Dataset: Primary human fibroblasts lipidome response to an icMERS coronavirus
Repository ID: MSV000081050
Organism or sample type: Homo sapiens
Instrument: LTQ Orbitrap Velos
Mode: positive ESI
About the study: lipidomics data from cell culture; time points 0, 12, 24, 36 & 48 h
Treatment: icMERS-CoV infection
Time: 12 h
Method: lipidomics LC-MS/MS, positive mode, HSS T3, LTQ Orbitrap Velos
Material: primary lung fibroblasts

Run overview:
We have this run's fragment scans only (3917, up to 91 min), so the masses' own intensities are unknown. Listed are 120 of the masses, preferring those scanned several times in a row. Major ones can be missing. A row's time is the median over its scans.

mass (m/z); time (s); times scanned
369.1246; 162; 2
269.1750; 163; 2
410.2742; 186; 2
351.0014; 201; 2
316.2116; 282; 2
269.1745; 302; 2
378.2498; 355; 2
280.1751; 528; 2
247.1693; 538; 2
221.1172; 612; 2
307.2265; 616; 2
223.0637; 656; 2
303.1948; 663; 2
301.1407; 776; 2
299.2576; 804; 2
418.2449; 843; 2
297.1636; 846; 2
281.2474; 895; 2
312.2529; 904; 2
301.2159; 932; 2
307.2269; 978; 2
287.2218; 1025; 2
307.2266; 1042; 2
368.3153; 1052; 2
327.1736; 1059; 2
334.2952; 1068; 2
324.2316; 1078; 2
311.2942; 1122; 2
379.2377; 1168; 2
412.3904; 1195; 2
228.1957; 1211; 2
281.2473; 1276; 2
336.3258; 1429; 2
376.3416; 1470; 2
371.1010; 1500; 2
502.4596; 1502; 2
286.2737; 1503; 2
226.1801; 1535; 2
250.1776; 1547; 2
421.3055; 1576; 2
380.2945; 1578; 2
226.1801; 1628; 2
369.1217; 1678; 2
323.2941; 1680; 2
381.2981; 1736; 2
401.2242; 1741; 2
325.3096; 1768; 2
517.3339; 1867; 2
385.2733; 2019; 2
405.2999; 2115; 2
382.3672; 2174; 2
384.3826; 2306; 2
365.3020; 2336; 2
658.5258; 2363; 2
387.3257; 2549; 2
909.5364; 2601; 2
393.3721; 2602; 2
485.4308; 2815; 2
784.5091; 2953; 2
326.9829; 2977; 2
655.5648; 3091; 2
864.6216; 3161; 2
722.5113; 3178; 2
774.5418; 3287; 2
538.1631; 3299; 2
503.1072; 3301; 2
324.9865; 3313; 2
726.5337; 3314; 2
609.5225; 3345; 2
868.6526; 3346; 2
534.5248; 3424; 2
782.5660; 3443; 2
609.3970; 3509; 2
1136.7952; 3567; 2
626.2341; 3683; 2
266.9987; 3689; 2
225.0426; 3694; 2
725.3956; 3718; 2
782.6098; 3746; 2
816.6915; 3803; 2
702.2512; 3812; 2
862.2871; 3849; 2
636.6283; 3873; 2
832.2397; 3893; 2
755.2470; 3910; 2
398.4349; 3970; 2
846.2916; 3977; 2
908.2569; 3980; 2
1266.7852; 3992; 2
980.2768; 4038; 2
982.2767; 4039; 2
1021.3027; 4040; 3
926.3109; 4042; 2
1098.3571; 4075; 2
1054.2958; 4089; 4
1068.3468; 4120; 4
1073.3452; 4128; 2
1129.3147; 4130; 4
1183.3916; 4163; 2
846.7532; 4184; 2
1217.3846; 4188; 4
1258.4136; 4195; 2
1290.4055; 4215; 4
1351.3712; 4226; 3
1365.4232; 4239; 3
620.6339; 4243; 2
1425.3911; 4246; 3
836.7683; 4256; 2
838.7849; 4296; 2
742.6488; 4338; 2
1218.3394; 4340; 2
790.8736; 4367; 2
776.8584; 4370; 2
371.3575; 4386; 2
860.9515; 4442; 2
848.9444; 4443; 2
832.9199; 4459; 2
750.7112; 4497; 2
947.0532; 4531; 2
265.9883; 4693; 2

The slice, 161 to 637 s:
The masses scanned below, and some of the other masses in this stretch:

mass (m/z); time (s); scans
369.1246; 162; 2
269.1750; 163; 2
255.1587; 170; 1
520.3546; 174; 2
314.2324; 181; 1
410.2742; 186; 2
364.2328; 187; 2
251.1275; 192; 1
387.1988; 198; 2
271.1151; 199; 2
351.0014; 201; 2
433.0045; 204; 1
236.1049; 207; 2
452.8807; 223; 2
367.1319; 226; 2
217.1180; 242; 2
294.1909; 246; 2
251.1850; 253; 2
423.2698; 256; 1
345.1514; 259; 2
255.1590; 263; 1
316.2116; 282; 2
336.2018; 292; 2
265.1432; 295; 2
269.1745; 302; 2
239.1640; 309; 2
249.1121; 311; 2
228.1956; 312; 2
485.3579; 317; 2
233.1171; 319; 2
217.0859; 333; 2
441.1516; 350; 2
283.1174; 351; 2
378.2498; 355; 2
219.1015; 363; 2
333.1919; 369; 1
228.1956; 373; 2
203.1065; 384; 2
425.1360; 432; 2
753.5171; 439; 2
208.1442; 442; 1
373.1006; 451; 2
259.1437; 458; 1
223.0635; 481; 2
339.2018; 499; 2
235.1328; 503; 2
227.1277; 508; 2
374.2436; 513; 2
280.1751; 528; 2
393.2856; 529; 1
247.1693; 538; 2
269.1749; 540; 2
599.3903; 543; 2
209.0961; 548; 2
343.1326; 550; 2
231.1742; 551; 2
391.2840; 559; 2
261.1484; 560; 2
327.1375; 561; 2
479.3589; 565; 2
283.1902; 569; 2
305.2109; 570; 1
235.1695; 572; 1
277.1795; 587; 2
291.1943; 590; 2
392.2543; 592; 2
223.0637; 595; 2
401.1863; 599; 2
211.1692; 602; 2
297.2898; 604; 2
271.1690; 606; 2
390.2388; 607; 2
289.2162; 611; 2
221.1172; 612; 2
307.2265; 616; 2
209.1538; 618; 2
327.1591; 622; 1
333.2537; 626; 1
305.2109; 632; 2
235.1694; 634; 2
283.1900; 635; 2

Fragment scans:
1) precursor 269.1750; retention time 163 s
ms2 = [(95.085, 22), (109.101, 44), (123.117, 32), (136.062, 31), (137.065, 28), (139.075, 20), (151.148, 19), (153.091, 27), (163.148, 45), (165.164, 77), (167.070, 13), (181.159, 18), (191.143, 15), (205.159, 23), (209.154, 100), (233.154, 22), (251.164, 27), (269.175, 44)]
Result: The ion is C15H25O4+.
Peak assignments:
  269.175 C15H25O4+ precursor
  251.164 C15H23O3+ (H2O lost)
  233.154 C15H21O2+ (2 H2O lost)
  209.154 C13H21O2+ (C2H4O2 lost)
  205.159 C14H21O+ (CH2O2 + H2O lost)
  191.143 C13H19O+ (C2H6O3 lost)
  181.159 C12H21O+ (C3H4O3 lost)
  167.070 C9H11O3+
  165.164 C12H21+
  163.148 C12H19+
  153.091 C9H13O2+
  151.148 C11H19+
  139.075 C8H11O2+
  123.117 C9H15+
  109.101 C8H13+
  95.085 C7H11+

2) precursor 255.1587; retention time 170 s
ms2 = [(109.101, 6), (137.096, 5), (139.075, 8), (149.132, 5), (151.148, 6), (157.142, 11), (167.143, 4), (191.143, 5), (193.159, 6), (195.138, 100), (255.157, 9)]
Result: The ion is C14H23O4+.
Peak assignments:
  255.157 C14H23O4+ precursor
  195.138 C12H19O2+ (C2H4O2 lost)
  193.159 C13H21O+ (CH2O3 lost)
  191.143 C13H19O+ (CH2O2 + H2O lost)
  167.143 C11H19O+ (C3H4O3 lost)
  151.148 C11H19+
  149.132 C11H17+
  139.075 C8H11O2+
  137.096 C9H13O+
  109.101 C8H13+

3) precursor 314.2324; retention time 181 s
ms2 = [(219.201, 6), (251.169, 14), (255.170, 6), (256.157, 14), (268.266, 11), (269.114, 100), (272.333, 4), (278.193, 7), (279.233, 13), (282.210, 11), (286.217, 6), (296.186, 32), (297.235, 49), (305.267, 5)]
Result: Ion formula probably C17H32NO4+. A better scan would help confirm this. Some main peaks are unassigned, so the spectrum may be mixed.

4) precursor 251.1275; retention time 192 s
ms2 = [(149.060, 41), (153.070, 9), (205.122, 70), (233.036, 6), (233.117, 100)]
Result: C14H19O4+; most likely C14H18O4 as [M+H]+. No structure assigned. Likely class: Organooxygen compounds.
Possible structures for C14H18O4 [M+H]+ (probability):
  5-(4-ethoxyphenyl)-3-methyl-5-oxopentanoic acid, CCOc1ccc(C(=O)CC(C)CC(=O)O)cc1 (0.22)
  6-(4-ethoxyphenyl)-6-oxohexanoic acid, CCOc1ccc(C(=O)CCCCC(=O)O)cc1 (0.17)
  other (0.61)
Peak assignments:
  233.117 C14H17O3+ (H2O lost)
  205.122 C13H17O2+ (CH2O2 lost)
  153.070 C12H9+
  149.060 C9H9O2+

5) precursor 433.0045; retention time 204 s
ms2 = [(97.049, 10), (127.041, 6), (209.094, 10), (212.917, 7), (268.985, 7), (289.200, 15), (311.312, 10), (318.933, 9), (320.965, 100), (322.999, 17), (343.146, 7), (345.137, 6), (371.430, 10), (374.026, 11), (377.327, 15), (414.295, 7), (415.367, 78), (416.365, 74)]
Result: Reads as salt cluster ion (C10H15O10Na6+). A better scan would help confirm this.

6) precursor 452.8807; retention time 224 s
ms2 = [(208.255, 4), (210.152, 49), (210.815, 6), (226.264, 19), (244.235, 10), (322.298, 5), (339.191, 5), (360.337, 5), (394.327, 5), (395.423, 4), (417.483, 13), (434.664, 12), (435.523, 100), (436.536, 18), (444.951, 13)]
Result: Likely inorganic or metal-containing ion. A better scan would help confirm this.

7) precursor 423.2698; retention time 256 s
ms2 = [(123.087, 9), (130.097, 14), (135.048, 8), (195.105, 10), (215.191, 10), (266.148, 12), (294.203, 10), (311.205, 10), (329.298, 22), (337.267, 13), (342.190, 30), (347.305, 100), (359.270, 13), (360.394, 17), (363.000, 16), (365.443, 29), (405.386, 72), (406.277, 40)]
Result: Fragments with one fitting formula: 130.097 C5H12N3O+. No confident formula. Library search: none.

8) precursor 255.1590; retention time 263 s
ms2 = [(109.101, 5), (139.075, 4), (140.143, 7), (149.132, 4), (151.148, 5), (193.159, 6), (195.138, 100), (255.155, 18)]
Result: The ion is C14H23O4+.
Peak assignments:
  195.138 C12H19O2+ (C2H4O2 lost)
  193.159 C13H21O+ (CH2O3 lost)
  151.148 C11H19+
  149.132 C11H17+
  139.075 C8H11O2+
  109.101 C8H13+

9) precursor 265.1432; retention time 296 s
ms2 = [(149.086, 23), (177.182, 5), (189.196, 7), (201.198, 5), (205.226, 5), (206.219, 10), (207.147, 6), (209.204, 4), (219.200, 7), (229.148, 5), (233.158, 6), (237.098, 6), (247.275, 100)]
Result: The ion is C15H21O4+. A better scan would help confirm this. Some main peaks are unassigned, so the spectrum may be mixed.

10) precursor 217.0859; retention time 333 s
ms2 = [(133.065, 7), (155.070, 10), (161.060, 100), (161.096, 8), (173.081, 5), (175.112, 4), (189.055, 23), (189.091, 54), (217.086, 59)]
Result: The ion is C13H13O3+.
Peak assignments:
  217.086 C13H13O3+ precursor
  189.091 C12H13O2+ (CO lost)
  189.055 C11H9O3+ (C2H4 lost)
  161.096 C11H13O+ (C2O2 lost)
  161.060 C10H9O2+ (C3H4O lost)
  133.065 C9H9O+ (C4H4O2 lost)

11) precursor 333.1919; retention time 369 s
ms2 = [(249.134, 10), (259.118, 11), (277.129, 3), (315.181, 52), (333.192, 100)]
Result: C17H25N4O3+; most likely C17H24N4O3 as [M+H]+. No structure assigned.
Possible structures for C17H24N4O3 [M+H]+ (probability):
  CN(C)c1cc2c(cc1NC(=O)C(C)(C)C)n(C)c(=O)c(=O)n2C (0.13)
  CC(C)c1cnc2c(c1NC(=O)C(C)(C)C)c(=O)n(C)c(=O)n2C (0.07)
  CCCc1cnc2c(c1NC(=O)C(C)(C)C)c(=O)n(C)c(=O)n2C (0.05)
  other (0.75)
Peak assignments:
  333.192 C17H25N4O3+ precursor
  315.181 C17H23N4O2+ (H2O lost)
  277.129 C13H17N4O3+ (C4H8 lost)
  259.118 C13H15N4O2+ (C4H10O lost)
  249.134 C12H17N4O2+ (C5H8O lost)

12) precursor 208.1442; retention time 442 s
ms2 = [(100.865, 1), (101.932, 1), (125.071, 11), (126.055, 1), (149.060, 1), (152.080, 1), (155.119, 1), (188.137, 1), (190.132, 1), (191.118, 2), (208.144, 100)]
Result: C11H18N3O+; most likely C11H17N3O as [M+H]+. No structure assigned.
Peak assignments:
  208.144 C11H18N3O+ precursor
  191.118 C11H15N2O+ (NH3 lost)
  125.071 C6H9N2O+ (C5H9N lost)

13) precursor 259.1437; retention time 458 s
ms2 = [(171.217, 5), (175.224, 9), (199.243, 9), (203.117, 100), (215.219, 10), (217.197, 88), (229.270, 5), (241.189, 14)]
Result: Ion formula probably C15H19N2O2+. Some main peaks are unassigned, so the spectrum may be mixed.

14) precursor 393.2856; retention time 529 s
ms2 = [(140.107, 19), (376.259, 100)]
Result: The ion is C21H37N4O3+.
Peak assignments:
  376.259 C21H34N3O3+ (NH3 lost)
  140.107 C8H14NO+

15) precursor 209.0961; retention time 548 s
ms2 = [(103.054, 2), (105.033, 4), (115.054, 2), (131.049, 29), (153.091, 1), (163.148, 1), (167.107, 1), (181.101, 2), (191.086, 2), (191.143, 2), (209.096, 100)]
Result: C15H13O+; most likely C15H12O as [M+H]+. No structure assigned. Likely class: Linear 1,3-diarylpropanoids.
Possible structures for C15H12O [M+H]+ (probability):
  Chalcone, O=C(C=Cc1ccccc1)c1ccccc1 (0.48)
  other (0.52)
Peak assignments:
  209.096 C15H13O+ precursor
  191.086 C15H11+ (H2O lost)
  181.101 C14H13+ (CO lost)
  131.049 C9H7O+ (C6H6 lost)
  115.054 C9H7+ (C6H6O lost)
  105.033 C7H5O+
  103.054 C8H7+

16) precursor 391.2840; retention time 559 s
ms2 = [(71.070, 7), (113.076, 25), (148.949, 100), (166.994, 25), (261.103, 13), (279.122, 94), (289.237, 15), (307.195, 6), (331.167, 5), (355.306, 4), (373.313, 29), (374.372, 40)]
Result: Ion formula probably C24H39O4+. Some main peaks are unassigned, so the spectrum may be mixed.

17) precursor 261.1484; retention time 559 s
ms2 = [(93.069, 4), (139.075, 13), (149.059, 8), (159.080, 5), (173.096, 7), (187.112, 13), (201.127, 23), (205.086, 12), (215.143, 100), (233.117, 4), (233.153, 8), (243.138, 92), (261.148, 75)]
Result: C16H21O3+; most likely C16H20O3 as [M+H]+. No structure assigned.
Peak assignments:
  261.148 C16H21O3+ precursor
  243.138 C16H19O2+ (H2O lost)
  233.153 C15H21O2+ (CO lost)
  233.117 C14H17O3+ (C2H4 lost)
  215.143 C15H19O+ (CH2O2 lost)
  205.086 C12H13O3+ (C4H8 lost)
  201.127 C14H17O+ (C2H4O2 lost)
  187.112 C13H15O+ (C3H6O2 lost)
  173.096 C12H13O+ (C4H8O2 lost)
  159.080 C11H11O+
  149.059 C9H9O2+
  139.075 C8H11O2+
  93.069 C7H9+

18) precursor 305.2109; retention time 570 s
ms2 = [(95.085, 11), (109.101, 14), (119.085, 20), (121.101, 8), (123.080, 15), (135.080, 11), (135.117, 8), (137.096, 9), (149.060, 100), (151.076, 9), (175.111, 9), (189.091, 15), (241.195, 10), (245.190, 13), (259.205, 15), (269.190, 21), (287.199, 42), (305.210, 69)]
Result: The ion is C19H29O3+.
Peak assignments:
  305.210 C19H29O3+ precursor
  287.199 C19H27O2+ (H2O lost)
  269.190 C19H25O+ (2 H2O lost)
  259.205 C18H27O+ (CH2O2 lost)
  245.190 C17H25O+ (C2H4O2 lost)
  241.195 C18H25+ (CH2O2 + H2O lost)
  189.091 C12H13O2+
  175.111 C12H15O+
  151.076 C9H11O2+
  149.060 C9H9O2+
  137.096 C9H13O+
  135.117 C10H15+
  135.080 C9H11O+
  123.080 C8H11O+
  121.101 C9H13+
  119.085 C9H11+
  109.101 C8H13+
  95.085 C7H11+

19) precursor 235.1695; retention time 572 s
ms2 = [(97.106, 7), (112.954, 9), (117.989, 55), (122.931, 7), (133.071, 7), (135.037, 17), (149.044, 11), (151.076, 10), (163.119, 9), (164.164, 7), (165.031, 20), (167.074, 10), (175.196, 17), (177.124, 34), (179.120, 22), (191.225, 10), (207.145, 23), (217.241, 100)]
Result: Ion formula probably C15H23O2+. A better scan would help confirm this. Some main peaks are unassigned, so the spectrum may be mixed.

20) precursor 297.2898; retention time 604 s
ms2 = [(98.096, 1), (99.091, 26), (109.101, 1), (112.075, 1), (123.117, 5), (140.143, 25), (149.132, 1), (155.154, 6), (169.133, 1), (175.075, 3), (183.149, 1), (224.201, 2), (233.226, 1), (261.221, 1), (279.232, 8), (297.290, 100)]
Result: C18H37N2O+; most likely C18H36N2O as [M+H]+. No structure assigned.
Possible structures for C18H36N2O [M+H]+ (probability):
  N-(2,2,6,6-tetramethylpiperidin-4-yl)nonanamide, CCCCCCCCC(=O)NC1CC(C)(C)NC(C)(C)C1 (0.16)
  CC1(C)CC(OC2CC(C)(C)NC(C)(C)C2)CC(C)(C)N1 (0.14)
  CC1(C)CCCC(C)(C)N1N1C(C)(C)CC(O)CC1(C)C (0.10)
  other (0.60)
Peak assignments:
  297.290 C18H37N2O+ precursor
  233.226 C17H29+
  224.201 C14H26NO+ (C4H11N lost)
  183.149 C10H19N2O+
  169.133 C9H17N2O+
  155.154 C9H19N2+
  149.132 C11H17+
  140.143 C9H18N+
  123.117 C9H15+
  112.075 C6H10NO+
  109.101 C8H13+
  99.091 C5H11N2+
  98.096 C6H12N+

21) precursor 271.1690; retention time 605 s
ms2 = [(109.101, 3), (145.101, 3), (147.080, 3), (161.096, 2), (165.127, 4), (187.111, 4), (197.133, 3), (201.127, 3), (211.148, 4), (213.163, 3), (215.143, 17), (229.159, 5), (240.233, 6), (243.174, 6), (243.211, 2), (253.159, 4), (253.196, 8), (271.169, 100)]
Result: The ion is C18H23O2+.
Peak assignments:
  271.169 C18H23O2+ precursor
  253.159 C18H21O+ (H2O lost)
  243.174 C17H23O+ (CO lost)
  229.159 C16H21O+ (C2H2O lost)
  215.143 C15H19O+ (C3H4O lost)
  213.163 C16H21+ (C2H2O2 lost)
  211.148 C16H19+ (C2H4O2 lost)
  201.127 C14H17O+ (C4H6O lost)
  187.111 C13H15O+ (C5H8O lost)
  165.127 C11H17O+
  161.096 C11H13O+
  147.080 C10H11O+
  145.101 C11H13+
  109.101 C8H13+

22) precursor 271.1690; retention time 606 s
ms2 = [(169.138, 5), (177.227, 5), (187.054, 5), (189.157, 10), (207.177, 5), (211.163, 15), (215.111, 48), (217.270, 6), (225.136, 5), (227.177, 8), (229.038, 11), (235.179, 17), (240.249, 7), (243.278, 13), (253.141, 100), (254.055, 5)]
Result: The ion is C18H23O2+. A better scan would help confirm this. Some main peaks are unassigned, so the spectrum may be mixed.

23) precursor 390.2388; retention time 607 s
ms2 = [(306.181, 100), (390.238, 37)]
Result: C21H32N3O4+; most likely C21H31N3O4 as [M+H]+. No structure assigned.
Peak assignments:
  390.238 C21H32N3O4+ precursor
  306.181 C16H24N3O3+ (C5H8O lost)

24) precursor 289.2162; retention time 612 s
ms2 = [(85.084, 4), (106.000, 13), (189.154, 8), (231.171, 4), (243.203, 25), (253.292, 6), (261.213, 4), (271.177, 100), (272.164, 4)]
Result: The ion is C19H29O2+. A better scan would help confirm this. Some main peaks are unassigned, so the spectrum may be mixed.

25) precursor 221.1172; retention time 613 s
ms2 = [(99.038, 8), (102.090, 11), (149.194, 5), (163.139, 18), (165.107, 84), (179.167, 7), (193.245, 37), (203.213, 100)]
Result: The ion is C13H17O3+. A better scan would help confirm this. Some main peaks are unassigned, so the spectrum may be mixed.

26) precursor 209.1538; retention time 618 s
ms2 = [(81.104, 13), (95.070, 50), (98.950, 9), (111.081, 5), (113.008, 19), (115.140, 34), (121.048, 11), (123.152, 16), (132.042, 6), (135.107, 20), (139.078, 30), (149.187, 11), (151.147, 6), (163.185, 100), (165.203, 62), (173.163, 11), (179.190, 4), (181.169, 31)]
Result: The ion is C13H21O2+. A better scan would help confirm this. Some main peaks are unassigned, so the spectrum may be mixed.

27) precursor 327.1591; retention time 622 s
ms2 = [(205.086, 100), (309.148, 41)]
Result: The ion is C20H23O4+. Likely class: Organooxygen compounds.
Peak assignments:
  309.148 C20H21O3+ (H2O lost)
  205.086 C12H13O3+

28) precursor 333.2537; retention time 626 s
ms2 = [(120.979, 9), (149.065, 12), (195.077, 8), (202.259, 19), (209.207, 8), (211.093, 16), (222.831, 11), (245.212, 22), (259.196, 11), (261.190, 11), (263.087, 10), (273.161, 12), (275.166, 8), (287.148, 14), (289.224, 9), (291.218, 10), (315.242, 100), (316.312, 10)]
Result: C20H33N2O2+; most likely C20H32N2O2 as [M+H]+. No structure assigned.

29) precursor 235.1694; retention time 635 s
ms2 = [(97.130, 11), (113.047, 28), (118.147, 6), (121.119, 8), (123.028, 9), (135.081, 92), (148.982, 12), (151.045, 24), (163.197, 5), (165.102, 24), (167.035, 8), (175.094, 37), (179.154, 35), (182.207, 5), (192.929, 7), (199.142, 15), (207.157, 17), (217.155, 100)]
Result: The ion is C15H23O2+. A better scan would help confirm this. Some main peaks are unassigned, so the spectrum may be mixed.

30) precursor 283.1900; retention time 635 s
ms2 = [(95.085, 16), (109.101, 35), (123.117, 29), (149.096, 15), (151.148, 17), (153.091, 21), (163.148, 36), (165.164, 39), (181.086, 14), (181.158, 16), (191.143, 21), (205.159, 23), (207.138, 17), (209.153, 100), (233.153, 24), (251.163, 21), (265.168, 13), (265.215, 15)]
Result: C16H27O4+; most likely C16H26O4 as [M+H]+. No structure assigned.
Peak assignments:
  251.163 C15H23O3+ (CH4O lost)
  233.153 C15H21O2+
  209.153 C13H21O2+ (C3H6O2 lost)
  207.138 C13H19O2+ (C3H8O2 lost)
  205.159 C14H21O+ (C2H6O3 lost)
  191.143 C13H19O+ (C3H8O3 lost)
  181.158 C12H21O+
  181.086 C10H13O3+
  165.164 C12H21+
  163.148 C12H19+
  153.091 C9H13O2+
  151.148 C11H19+
  149.096 C10H13O+
  123.117 C9H15+
  109.101 C8H13+
  95.085 C7H11+

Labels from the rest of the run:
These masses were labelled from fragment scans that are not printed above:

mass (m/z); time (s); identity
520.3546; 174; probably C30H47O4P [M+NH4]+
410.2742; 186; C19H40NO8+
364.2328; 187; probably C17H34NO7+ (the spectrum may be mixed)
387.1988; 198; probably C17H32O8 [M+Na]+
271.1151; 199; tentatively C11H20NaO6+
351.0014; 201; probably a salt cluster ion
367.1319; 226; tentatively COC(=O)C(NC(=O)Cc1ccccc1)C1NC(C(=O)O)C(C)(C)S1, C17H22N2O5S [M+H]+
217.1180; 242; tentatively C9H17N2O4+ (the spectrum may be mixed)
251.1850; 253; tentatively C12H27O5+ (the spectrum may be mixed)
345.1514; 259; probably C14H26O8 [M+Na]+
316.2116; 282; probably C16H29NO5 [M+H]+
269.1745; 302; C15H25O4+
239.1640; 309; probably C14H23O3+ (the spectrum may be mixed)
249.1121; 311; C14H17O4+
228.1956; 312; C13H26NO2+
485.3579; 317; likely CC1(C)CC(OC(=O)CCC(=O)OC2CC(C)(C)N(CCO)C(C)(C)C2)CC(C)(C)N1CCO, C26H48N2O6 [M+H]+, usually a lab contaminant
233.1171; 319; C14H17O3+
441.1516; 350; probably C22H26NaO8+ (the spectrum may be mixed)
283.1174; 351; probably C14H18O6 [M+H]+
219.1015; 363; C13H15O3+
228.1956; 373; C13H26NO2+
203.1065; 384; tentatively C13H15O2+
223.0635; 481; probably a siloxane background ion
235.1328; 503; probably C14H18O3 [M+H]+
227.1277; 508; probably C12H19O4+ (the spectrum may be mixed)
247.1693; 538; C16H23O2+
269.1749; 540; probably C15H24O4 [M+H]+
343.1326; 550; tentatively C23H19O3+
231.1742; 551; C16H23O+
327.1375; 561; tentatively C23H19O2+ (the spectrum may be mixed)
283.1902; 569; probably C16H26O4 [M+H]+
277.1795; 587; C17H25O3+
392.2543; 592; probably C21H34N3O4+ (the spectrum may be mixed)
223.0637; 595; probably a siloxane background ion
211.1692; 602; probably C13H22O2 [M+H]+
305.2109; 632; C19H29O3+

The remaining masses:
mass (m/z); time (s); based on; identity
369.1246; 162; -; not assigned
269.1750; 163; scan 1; C15H25O4+
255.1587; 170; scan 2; C14H23O4+
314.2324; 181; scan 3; tentatively C17H32NO4+ (the spectrum may be mixed)
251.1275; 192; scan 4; probably C14H18O4 [M+H]+
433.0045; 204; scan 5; probably a salt cluster ion
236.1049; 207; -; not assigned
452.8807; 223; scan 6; probably an inorganic or metal-containing ion
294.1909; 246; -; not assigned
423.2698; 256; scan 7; not assigned
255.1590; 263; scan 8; C14H23O4+
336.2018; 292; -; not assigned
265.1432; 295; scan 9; probably C15H21O4+ (the spectrum may be mixed)
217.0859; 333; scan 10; C13H13O3+
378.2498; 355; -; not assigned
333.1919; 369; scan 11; probably C17H24N4O3 [M+H]+
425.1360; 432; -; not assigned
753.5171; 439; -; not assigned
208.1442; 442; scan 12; probably C11H17N3O [M+H]+
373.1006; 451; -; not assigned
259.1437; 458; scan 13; tentatively C15H19N2O2+ (the spectrum may be mixed)
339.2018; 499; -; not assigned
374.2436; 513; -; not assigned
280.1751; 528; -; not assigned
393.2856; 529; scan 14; C21H37N4O3+
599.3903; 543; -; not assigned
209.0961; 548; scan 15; probably C15H12O [M+H]+
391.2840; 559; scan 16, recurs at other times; tentatively C24H39O4+ (the spectrum may be mixed) (perhaps background, or a peak's tail)
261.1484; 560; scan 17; probably C16H20O3 [M+H]+
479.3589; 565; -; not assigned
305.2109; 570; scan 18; C19H29O3+
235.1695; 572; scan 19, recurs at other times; tentatively C15H23O2+ (the spectrum may be mixed) (perhaps background, or a peak's tail)
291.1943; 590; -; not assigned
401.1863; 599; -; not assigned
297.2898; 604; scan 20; probably C18H36N2O [M+H]+
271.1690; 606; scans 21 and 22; C18H23O2+
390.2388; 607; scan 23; probably C21H31N3O4 [M+H]+
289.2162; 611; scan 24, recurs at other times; probably C19H29O2+ (the spectrum may be mixed) (perhaps background, or a peak's tail)
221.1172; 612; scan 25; probably C13H17O3+ (the spectrum may be mixed)
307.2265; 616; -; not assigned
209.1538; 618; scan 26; probably C13H21O2+ (the spectrum may be mixed)
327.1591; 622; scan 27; C20H23O4+
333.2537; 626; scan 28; probably C20H32N2O2 [M+H]+
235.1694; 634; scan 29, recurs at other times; probably C15H23O2+ (the spectrum may be mixed) (perhaps background, or a peak's tail)
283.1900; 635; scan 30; probably C16H26O4 [M+H]+